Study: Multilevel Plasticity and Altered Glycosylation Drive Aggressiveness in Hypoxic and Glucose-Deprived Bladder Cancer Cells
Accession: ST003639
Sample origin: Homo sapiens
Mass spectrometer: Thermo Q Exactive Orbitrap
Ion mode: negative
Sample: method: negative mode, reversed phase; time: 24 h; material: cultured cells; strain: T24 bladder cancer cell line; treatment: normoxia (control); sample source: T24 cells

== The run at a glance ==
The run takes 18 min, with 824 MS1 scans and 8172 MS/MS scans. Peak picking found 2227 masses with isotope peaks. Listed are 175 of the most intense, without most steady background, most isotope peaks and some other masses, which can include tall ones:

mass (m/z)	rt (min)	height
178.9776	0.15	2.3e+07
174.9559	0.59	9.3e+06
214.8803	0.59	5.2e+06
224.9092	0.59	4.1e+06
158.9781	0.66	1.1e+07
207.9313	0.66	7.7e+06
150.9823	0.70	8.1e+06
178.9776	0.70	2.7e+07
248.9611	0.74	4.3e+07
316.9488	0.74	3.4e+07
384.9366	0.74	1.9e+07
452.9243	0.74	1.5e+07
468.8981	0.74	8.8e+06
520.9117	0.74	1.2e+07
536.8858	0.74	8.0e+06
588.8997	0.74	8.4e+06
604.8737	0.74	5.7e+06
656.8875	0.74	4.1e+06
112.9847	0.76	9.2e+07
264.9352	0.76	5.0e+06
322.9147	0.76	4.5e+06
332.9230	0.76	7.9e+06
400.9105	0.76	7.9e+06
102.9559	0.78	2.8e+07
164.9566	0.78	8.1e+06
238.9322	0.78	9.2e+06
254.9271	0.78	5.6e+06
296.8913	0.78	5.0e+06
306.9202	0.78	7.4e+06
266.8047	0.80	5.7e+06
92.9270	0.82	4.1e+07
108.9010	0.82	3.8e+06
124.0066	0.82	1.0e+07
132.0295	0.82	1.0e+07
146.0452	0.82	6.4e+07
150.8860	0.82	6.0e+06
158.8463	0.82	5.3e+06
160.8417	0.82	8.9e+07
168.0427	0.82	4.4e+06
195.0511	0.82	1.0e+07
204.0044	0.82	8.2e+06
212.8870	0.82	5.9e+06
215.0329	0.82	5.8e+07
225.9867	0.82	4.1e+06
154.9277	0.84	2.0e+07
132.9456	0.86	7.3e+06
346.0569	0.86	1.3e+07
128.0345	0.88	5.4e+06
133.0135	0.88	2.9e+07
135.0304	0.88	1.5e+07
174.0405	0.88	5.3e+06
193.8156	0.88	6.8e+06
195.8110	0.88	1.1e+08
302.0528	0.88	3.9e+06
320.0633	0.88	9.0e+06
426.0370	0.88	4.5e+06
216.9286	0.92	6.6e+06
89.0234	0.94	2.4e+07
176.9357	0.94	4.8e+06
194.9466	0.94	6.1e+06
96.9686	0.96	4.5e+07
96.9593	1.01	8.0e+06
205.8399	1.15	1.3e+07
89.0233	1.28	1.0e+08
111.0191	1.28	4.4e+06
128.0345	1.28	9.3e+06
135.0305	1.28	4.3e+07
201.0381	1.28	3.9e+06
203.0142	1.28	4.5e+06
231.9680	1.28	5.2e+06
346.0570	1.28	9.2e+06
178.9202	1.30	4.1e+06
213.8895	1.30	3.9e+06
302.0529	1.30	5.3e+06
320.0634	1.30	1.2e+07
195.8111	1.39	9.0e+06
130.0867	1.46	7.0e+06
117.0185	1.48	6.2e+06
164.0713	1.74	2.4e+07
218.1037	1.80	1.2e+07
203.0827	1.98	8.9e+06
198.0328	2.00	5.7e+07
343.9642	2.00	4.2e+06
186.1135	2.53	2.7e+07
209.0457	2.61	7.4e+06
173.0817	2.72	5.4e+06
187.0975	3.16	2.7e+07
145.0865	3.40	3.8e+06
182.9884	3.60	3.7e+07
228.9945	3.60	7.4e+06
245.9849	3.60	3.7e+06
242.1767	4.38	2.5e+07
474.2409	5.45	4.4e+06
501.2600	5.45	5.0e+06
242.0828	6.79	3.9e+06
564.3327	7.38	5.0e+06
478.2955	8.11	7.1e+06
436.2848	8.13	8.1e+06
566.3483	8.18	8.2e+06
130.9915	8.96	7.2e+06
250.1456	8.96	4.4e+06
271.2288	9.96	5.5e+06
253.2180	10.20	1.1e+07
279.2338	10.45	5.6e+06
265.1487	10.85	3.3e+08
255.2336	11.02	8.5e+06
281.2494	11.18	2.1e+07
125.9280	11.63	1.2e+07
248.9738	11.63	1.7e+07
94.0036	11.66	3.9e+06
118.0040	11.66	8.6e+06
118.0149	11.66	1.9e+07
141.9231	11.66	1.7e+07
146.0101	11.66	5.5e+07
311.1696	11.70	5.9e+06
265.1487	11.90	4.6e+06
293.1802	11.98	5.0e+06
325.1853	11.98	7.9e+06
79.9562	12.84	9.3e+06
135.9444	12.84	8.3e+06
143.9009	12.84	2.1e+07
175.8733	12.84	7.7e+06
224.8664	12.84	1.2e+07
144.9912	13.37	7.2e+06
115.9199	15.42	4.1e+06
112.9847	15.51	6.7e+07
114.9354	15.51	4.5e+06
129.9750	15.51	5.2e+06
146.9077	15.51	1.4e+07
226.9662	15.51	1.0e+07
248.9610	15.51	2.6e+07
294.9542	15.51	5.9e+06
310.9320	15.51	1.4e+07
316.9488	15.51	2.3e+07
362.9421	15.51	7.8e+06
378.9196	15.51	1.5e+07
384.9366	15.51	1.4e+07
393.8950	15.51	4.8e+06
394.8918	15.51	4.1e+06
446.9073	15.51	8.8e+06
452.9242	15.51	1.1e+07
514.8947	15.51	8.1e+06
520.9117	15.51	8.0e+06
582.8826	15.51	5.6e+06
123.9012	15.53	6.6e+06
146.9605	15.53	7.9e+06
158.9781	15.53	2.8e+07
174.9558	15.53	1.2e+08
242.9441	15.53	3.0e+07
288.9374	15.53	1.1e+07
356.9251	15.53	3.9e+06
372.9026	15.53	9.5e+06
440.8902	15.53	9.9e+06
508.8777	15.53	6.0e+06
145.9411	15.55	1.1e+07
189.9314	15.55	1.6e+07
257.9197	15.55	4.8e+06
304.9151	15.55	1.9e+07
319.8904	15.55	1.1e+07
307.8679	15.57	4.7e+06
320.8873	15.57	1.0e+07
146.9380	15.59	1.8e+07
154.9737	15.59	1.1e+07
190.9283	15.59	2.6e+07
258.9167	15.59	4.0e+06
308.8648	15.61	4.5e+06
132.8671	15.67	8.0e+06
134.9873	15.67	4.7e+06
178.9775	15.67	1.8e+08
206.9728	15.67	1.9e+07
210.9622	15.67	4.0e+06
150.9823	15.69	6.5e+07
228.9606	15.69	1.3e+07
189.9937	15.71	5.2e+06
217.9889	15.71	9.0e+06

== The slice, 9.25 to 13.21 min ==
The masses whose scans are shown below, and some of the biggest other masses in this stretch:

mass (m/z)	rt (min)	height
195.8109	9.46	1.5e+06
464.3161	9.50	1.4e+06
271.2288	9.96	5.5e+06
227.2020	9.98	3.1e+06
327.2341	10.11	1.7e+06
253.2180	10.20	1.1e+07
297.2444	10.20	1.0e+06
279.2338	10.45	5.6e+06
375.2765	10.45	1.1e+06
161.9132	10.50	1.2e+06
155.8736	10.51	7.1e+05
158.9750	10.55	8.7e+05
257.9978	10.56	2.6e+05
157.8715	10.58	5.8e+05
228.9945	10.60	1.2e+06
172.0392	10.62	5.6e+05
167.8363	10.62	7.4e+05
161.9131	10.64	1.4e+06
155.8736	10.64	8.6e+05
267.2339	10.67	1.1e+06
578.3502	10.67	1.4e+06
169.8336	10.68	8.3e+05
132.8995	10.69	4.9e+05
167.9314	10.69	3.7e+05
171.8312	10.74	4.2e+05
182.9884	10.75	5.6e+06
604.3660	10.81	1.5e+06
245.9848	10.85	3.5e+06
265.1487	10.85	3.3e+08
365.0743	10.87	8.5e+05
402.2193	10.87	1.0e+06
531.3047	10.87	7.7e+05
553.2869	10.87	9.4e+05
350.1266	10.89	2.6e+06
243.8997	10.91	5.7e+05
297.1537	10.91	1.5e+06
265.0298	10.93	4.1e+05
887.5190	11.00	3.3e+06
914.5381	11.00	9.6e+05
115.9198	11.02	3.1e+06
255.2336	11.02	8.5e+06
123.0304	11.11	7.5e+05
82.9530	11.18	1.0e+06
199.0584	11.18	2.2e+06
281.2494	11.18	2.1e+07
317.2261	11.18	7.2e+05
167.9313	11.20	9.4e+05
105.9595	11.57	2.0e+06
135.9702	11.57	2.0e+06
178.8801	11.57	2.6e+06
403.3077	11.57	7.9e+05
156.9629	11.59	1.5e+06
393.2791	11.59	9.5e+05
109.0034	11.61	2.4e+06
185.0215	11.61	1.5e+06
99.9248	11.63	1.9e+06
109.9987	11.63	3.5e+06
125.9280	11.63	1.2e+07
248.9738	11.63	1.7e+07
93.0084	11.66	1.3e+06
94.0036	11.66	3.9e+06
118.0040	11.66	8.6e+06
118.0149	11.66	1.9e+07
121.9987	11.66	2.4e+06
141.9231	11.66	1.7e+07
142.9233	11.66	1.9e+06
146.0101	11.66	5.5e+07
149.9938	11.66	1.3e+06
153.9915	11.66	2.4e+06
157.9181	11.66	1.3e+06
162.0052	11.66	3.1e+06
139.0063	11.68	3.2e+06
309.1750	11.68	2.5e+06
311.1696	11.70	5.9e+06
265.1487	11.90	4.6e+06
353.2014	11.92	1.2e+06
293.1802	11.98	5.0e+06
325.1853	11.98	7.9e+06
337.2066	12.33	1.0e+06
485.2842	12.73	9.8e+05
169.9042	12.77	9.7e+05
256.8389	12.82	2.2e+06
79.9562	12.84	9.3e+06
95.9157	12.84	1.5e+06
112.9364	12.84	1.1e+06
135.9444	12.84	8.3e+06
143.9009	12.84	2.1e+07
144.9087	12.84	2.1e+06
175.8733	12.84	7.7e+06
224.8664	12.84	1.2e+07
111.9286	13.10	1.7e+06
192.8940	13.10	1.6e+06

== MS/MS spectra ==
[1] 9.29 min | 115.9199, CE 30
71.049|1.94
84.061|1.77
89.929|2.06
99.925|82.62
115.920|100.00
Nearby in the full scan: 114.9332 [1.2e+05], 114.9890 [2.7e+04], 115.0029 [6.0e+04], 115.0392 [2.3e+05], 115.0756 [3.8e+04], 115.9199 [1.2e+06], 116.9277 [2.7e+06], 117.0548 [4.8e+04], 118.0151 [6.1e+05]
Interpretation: Reads as inorganic or metal-containing ion.

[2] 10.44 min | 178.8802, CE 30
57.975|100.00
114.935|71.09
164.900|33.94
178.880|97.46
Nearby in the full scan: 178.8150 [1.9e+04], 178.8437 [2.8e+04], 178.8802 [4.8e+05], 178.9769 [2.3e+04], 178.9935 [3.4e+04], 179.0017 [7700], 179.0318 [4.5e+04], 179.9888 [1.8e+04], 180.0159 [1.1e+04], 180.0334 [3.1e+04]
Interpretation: Reads as inorganic or metal-containing ion. A better scan would help confirm this.

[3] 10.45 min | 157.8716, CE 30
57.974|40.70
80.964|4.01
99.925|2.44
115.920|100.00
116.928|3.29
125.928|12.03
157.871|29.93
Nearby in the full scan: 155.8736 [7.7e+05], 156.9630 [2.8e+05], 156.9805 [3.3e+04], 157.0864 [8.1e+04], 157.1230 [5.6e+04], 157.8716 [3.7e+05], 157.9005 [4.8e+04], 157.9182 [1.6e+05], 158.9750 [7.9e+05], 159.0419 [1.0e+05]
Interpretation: Reads as inorganic or metal-containing ion. The spectrum may be mixed.

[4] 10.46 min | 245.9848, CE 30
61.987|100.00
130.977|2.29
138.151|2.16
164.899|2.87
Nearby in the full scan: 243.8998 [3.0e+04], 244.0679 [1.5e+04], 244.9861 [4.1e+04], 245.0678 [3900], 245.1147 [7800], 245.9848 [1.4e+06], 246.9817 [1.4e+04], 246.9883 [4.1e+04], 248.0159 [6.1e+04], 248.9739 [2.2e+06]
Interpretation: Reads as inorganic or metal-containing ion.

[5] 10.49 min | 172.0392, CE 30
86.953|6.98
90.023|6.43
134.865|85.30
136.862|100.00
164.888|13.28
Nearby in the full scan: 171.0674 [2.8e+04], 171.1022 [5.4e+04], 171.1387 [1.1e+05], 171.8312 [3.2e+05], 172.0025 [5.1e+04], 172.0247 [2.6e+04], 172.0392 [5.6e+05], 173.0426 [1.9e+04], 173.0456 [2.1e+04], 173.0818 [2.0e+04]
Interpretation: Reads as inorganic or metal-containing ion. A better scan would help confirm this.

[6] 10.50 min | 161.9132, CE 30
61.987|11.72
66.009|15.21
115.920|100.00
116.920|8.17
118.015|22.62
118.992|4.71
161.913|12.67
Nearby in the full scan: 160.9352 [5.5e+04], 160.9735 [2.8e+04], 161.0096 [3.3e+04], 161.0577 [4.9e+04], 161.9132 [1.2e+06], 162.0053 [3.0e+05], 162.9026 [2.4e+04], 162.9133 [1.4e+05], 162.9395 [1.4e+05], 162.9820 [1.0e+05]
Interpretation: Reads as inorganic or metal-containing ion.

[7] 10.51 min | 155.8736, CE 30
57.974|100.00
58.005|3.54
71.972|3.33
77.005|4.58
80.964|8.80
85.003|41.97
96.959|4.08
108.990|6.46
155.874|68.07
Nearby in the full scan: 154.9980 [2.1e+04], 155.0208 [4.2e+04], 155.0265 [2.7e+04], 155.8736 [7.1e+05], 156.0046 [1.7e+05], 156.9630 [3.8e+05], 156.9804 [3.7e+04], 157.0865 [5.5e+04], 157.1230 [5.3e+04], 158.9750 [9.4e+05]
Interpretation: Reads as inorganic or metal-containing ion. A better scan would help confirm this.

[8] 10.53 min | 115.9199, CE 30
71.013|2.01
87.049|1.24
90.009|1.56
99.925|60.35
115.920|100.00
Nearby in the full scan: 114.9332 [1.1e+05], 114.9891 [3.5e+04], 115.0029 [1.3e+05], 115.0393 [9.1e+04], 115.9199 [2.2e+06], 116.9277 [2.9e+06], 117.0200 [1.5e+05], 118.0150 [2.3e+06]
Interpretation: Reads as inorganic or metal-containing ion.

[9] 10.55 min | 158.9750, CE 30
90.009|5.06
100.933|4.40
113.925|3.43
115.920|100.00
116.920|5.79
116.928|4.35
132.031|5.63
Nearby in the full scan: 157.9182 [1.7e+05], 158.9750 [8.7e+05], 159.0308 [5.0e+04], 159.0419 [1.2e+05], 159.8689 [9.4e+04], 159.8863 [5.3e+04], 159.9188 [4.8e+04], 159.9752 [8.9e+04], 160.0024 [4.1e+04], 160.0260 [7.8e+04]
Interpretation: Reads as inorganic or metal-containing ion.

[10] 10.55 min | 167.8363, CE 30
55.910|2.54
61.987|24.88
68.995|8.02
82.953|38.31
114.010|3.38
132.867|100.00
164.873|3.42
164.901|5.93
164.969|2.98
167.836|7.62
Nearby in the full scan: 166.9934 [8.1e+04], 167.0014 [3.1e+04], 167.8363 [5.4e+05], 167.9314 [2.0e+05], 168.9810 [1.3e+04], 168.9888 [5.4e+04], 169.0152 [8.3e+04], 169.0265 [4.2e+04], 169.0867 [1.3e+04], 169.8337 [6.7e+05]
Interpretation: Reads as inorganic or metal-containing ion.

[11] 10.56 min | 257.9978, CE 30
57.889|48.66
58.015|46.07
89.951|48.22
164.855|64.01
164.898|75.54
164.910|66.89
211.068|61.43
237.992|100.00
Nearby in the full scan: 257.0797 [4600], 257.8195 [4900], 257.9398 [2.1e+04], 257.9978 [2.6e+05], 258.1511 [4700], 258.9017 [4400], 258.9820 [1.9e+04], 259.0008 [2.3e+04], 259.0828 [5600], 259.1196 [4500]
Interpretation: Reads as inorganic or metal-containing ion.

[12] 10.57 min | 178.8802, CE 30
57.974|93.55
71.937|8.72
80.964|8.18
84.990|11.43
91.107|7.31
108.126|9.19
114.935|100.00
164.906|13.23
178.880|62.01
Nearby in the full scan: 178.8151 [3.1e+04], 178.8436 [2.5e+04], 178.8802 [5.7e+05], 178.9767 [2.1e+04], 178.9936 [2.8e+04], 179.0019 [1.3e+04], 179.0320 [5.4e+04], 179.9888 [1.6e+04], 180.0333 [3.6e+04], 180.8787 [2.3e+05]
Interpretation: Reads as inorganic or metal-containing ion.

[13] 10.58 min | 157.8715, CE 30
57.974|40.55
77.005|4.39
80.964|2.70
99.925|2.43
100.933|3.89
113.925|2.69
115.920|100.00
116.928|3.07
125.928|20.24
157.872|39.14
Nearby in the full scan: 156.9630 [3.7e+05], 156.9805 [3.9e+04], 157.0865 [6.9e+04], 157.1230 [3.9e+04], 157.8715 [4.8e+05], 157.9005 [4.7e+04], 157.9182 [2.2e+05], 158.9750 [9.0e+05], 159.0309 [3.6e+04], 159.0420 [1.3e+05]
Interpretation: Reads as inorganic or metal-containing ion.

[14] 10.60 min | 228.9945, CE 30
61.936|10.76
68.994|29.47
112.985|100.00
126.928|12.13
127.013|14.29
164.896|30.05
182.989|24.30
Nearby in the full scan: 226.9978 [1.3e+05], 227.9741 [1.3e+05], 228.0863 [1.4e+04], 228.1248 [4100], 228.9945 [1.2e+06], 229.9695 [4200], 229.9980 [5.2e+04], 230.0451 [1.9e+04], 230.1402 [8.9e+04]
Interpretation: Tentative composition C4H3F6O4-. A better scan would help confirm this.
Annotated peaks:
182.989 C3HF6O2-
112.985 C2F3O2-
68.994 CF3-

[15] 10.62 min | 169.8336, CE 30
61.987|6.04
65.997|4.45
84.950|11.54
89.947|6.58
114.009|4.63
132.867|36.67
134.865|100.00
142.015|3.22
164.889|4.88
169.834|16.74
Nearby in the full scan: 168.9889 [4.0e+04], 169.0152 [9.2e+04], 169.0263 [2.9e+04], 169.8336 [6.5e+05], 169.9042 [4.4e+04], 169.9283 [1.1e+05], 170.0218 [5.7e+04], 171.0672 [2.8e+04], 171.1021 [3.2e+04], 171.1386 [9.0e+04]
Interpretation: Reads as inorganic or metal-containing ion.

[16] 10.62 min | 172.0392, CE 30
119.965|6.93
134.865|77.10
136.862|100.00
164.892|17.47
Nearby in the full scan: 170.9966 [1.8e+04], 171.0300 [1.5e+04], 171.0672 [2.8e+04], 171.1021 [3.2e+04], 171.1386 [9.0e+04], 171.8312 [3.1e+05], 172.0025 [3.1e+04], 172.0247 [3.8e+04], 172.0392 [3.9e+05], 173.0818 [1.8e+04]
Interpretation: Reads as inorganic or metal-containing ion. A better scan would help confirm this.

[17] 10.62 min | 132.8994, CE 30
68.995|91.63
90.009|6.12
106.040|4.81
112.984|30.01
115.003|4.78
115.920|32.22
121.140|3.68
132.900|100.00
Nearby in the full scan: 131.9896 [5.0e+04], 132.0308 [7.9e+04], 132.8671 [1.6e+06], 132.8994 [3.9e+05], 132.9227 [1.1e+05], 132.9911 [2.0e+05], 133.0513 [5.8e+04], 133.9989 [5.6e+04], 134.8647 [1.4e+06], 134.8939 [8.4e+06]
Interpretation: No annotation. The spectrum may be mixed.

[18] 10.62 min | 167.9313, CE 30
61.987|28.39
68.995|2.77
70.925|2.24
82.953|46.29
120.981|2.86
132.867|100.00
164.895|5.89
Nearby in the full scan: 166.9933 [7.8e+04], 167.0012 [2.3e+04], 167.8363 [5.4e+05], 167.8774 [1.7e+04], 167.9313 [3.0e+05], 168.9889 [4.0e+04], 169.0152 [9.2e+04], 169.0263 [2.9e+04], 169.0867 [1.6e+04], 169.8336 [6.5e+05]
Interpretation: Reads as inorganic or metal-containing ion. The spectrum may be mixed.

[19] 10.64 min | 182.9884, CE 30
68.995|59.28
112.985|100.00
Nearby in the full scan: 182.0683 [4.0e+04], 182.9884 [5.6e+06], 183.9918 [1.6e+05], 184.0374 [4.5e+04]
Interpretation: Tentative composition C3HF6O2-.
Annotated peaks:
112.985 C2F3O2-
68.995 CF3-

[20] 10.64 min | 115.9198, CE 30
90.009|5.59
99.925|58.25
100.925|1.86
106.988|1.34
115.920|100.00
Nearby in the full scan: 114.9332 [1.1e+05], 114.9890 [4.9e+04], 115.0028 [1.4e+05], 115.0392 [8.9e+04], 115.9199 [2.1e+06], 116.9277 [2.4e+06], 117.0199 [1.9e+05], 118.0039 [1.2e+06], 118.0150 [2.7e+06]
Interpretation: Reads as inorganic or metal-containing ion.

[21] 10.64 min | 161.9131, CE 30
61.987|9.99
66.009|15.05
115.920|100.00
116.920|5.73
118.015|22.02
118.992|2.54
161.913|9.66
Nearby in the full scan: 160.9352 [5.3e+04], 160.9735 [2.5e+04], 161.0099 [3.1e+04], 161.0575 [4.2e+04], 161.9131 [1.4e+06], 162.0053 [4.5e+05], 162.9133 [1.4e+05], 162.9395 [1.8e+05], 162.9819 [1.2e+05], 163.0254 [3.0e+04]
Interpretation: Reads as inorganic or metal-containing ion.

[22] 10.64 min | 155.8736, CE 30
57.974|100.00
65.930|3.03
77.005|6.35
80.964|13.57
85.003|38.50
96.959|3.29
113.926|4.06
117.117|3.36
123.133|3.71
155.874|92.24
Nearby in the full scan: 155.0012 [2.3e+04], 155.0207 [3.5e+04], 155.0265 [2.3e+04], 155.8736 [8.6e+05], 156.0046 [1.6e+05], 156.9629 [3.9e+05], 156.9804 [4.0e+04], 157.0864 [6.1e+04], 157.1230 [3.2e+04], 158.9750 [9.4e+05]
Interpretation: Reads as inorganic or metal-containing ion. A better scan would help confirm this.

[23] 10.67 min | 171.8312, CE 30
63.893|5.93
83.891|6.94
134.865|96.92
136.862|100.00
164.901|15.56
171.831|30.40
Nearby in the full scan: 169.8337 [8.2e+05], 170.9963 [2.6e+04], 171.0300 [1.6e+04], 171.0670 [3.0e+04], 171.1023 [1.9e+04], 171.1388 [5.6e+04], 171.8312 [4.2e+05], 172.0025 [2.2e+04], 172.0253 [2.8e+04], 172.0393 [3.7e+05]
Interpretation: Reads as inorganic or metal-containing ion. The spectrum may be mixed.

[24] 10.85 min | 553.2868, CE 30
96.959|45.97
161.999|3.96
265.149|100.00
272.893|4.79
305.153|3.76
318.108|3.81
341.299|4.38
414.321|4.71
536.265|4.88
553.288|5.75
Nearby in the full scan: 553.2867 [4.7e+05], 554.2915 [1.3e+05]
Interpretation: Composition C24H50NaO8S2-; not identified further. Another ion of the same compound would help confirm this.

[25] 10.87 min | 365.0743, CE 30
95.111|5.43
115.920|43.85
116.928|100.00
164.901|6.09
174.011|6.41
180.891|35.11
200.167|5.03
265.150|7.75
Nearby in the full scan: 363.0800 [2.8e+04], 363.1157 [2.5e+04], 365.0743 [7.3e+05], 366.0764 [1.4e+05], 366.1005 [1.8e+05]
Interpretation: Reads as inorganic or metal-containing ion.

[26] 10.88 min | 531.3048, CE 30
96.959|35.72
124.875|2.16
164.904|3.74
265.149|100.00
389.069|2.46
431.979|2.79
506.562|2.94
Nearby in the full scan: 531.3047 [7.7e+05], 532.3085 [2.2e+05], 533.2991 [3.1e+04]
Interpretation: Composition C24H51O8S2-; not identified further. Another ion of the same compound would help confirm this.

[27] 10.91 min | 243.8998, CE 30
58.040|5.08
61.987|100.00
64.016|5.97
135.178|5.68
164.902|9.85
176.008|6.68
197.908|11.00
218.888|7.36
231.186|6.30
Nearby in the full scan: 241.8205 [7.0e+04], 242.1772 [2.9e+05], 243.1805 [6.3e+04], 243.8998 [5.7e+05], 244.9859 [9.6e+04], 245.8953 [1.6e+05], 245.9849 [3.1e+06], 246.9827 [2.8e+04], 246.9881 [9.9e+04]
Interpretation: Reads as inorganic or metal-containing ion.

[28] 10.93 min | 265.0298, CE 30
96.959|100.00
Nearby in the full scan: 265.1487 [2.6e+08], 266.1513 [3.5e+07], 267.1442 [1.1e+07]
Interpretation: Tentative composition C11H9N2O4S-. The spectrum may be mixed.
Annotated peaks:
96.959 HO4S-

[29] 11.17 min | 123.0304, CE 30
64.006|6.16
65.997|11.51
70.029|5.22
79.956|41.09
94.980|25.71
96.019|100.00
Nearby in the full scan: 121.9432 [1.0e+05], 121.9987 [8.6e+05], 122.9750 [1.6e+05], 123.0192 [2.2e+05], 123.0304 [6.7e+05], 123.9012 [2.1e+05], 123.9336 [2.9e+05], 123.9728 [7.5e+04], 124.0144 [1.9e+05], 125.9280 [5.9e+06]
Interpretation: Mass differences fit HCN to 96.019.

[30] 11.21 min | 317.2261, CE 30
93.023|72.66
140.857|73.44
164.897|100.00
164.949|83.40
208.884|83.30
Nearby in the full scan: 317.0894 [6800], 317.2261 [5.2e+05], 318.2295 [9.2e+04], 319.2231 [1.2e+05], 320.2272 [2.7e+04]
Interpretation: Tentative composition C18H34ClO2-. Another ion of the same compound would help confirm this. Some main peaks are unassigned, so the spectrum may be mixed.

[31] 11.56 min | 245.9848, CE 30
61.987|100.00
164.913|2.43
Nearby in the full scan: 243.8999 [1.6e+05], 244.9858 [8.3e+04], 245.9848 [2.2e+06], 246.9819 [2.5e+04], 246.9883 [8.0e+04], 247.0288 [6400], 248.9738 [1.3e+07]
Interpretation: Reads as inorganic or metal-containing ion.

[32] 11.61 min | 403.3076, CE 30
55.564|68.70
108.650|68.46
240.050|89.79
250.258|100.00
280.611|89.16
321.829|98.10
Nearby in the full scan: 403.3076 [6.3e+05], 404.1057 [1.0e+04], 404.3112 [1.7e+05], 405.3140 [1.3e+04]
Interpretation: Tentative composition C22H43O6-. Some main peaks are unassigned, so the spectrum may be mixed.

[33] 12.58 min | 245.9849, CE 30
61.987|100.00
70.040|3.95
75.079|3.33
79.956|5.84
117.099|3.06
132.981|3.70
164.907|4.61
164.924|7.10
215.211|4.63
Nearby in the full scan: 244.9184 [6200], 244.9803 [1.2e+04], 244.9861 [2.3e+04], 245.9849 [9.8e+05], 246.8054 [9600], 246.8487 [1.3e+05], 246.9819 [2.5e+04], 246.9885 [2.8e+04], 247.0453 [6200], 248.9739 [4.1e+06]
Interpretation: Reads as inorganic or metal-containing ion. A better scan would help confirm this.

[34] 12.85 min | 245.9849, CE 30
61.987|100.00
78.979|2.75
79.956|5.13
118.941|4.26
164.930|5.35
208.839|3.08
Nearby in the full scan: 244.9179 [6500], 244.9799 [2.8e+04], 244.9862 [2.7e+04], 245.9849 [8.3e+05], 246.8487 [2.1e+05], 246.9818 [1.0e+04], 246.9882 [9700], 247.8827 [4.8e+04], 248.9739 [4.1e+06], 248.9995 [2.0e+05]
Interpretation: Reads as inorganic or metal-containing ion.

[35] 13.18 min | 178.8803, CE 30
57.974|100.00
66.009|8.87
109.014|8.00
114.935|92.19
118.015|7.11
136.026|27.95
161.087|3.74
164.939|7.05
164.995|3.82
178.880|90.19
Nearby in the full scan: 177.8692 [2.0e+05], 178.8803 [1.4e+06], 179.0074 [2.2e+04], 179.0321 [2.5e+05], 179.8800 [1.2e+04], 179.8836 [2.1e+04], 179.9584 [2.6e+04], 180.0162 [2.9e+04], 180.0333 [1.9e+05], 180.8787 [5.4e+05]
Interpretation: Reads as inorganic or metal-containing ion.

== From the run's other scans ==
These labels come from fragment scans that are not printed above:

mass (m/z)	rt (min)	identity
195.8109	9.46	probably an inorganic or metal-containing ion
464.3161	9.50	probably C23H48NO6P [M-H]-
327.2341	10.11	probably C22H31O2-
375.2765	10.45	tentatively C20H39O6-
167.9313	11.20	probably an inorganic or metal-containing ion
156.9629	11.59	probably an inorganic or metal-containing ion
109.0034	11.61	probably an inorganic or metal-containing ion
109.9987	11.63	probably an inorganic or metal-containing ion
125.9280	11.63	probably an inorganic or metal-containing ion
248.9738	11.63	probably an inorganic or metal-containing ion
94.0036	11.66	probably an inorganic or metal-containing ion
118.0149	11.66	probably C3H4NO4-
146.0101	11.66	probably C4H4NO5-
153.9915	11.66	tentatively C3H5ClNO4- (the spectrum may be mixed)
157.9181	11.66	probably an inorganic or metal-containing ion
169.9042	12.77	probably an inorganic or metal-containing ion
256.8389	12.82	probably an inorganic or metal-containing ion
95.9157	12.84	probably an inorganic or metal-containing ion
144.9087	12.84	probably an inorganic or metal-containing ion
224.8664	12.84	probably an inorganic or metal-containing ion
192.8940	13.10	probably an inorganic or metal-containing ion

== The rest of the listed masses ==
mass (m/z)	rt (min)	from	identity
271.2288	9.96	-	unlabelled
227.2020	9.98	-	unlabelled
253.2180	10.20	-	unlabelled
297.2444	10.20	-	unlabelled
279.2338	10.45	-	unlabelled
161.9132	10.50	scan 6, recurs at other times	probably an inorganic or metal-containing ion (perhaps background, or a peak's tail)
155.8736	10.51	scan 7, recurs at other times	probably an inorganic or metal-containing ion (perhaps background, or a peak's tail)
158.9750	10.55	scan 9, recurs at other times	probably an inorganic or metal-containing ion (perhaps background, or a peak's tail)
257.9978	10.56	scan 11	probably an inorganic or metal-containing ion
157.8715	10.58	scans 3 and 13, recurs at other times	probably an inorganic or metal-containing ion (perhaps background, or a peak's tail)
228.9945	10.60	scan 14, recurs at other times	tentatively C4H3F6O4- (perhaps background, or a peak's tail)
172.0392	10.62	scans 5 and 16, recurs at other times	probably an inorganic or metal-containing ion (perhaps background, or a peak's tail)
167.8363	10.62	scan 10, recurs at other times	probably an inorganic or metal-containing ion (perhaps background, or a peak's tail)
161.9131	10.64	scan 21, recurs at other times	probably an inorganic or metal-containing ion (perhaps background, or a peak's tail)
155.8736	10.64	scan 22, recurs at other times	probably an inorganic or metal-containing ion (perhaps background, or a peak's tail)
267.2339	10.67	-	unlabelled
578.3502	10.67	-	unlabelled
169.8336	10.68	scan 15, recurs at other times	probably an inorganic or metal-containing ion (perhaps background, or a peak's tail)
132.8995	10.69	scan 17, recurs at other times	unlabelled (perhaps background, or a peak's tail)
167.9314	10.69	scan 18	probably an inorganic or metal-containing ion
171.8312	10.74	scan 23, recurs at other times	probably an inorganic or metal-containing ion (perhaps background, or a peak's tail)
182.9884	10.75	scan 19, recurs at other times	tentatively C3HF6O2- (perhaps background, or a peak's tail)
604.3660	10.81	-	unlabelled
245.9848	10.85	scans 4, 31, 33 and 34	probably an inorganic or metal-containing ion
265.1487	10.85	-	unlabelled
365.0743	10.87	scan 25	probably an inorganic or metal-containing ion
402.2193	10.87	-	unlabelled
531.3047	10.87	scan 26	probably C24H51O8S2-
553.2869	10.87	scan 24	probably C24H50NaO8S2-
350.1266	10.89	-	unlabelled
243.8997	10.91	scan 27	probably an inorganic or metal-containing ion
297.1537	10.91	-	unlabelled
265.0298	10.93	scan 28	tentatively C11H9N2O4S- (the spectrum may be mixed)
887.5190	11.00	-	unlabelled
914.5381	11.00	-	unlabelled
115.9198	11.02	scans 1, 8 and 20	probably an inorganic or metal-containing ion
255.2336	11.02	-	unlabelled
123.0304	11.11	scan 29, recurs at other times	unlabelled (perhaps background, or a peak's tail)
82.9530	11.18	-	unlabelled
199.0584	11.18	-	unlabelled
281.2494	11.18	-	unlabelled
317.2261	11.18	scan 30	tentatively C18H34ClO2- (the spectrum may be mixed)
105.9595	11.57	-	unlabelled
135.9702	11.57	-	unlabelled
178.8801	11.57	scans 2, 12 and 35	probably an inorganic or metal-containing ion
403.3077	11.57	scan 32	tentatively C22H43O6- (the spectrum may be mixed)
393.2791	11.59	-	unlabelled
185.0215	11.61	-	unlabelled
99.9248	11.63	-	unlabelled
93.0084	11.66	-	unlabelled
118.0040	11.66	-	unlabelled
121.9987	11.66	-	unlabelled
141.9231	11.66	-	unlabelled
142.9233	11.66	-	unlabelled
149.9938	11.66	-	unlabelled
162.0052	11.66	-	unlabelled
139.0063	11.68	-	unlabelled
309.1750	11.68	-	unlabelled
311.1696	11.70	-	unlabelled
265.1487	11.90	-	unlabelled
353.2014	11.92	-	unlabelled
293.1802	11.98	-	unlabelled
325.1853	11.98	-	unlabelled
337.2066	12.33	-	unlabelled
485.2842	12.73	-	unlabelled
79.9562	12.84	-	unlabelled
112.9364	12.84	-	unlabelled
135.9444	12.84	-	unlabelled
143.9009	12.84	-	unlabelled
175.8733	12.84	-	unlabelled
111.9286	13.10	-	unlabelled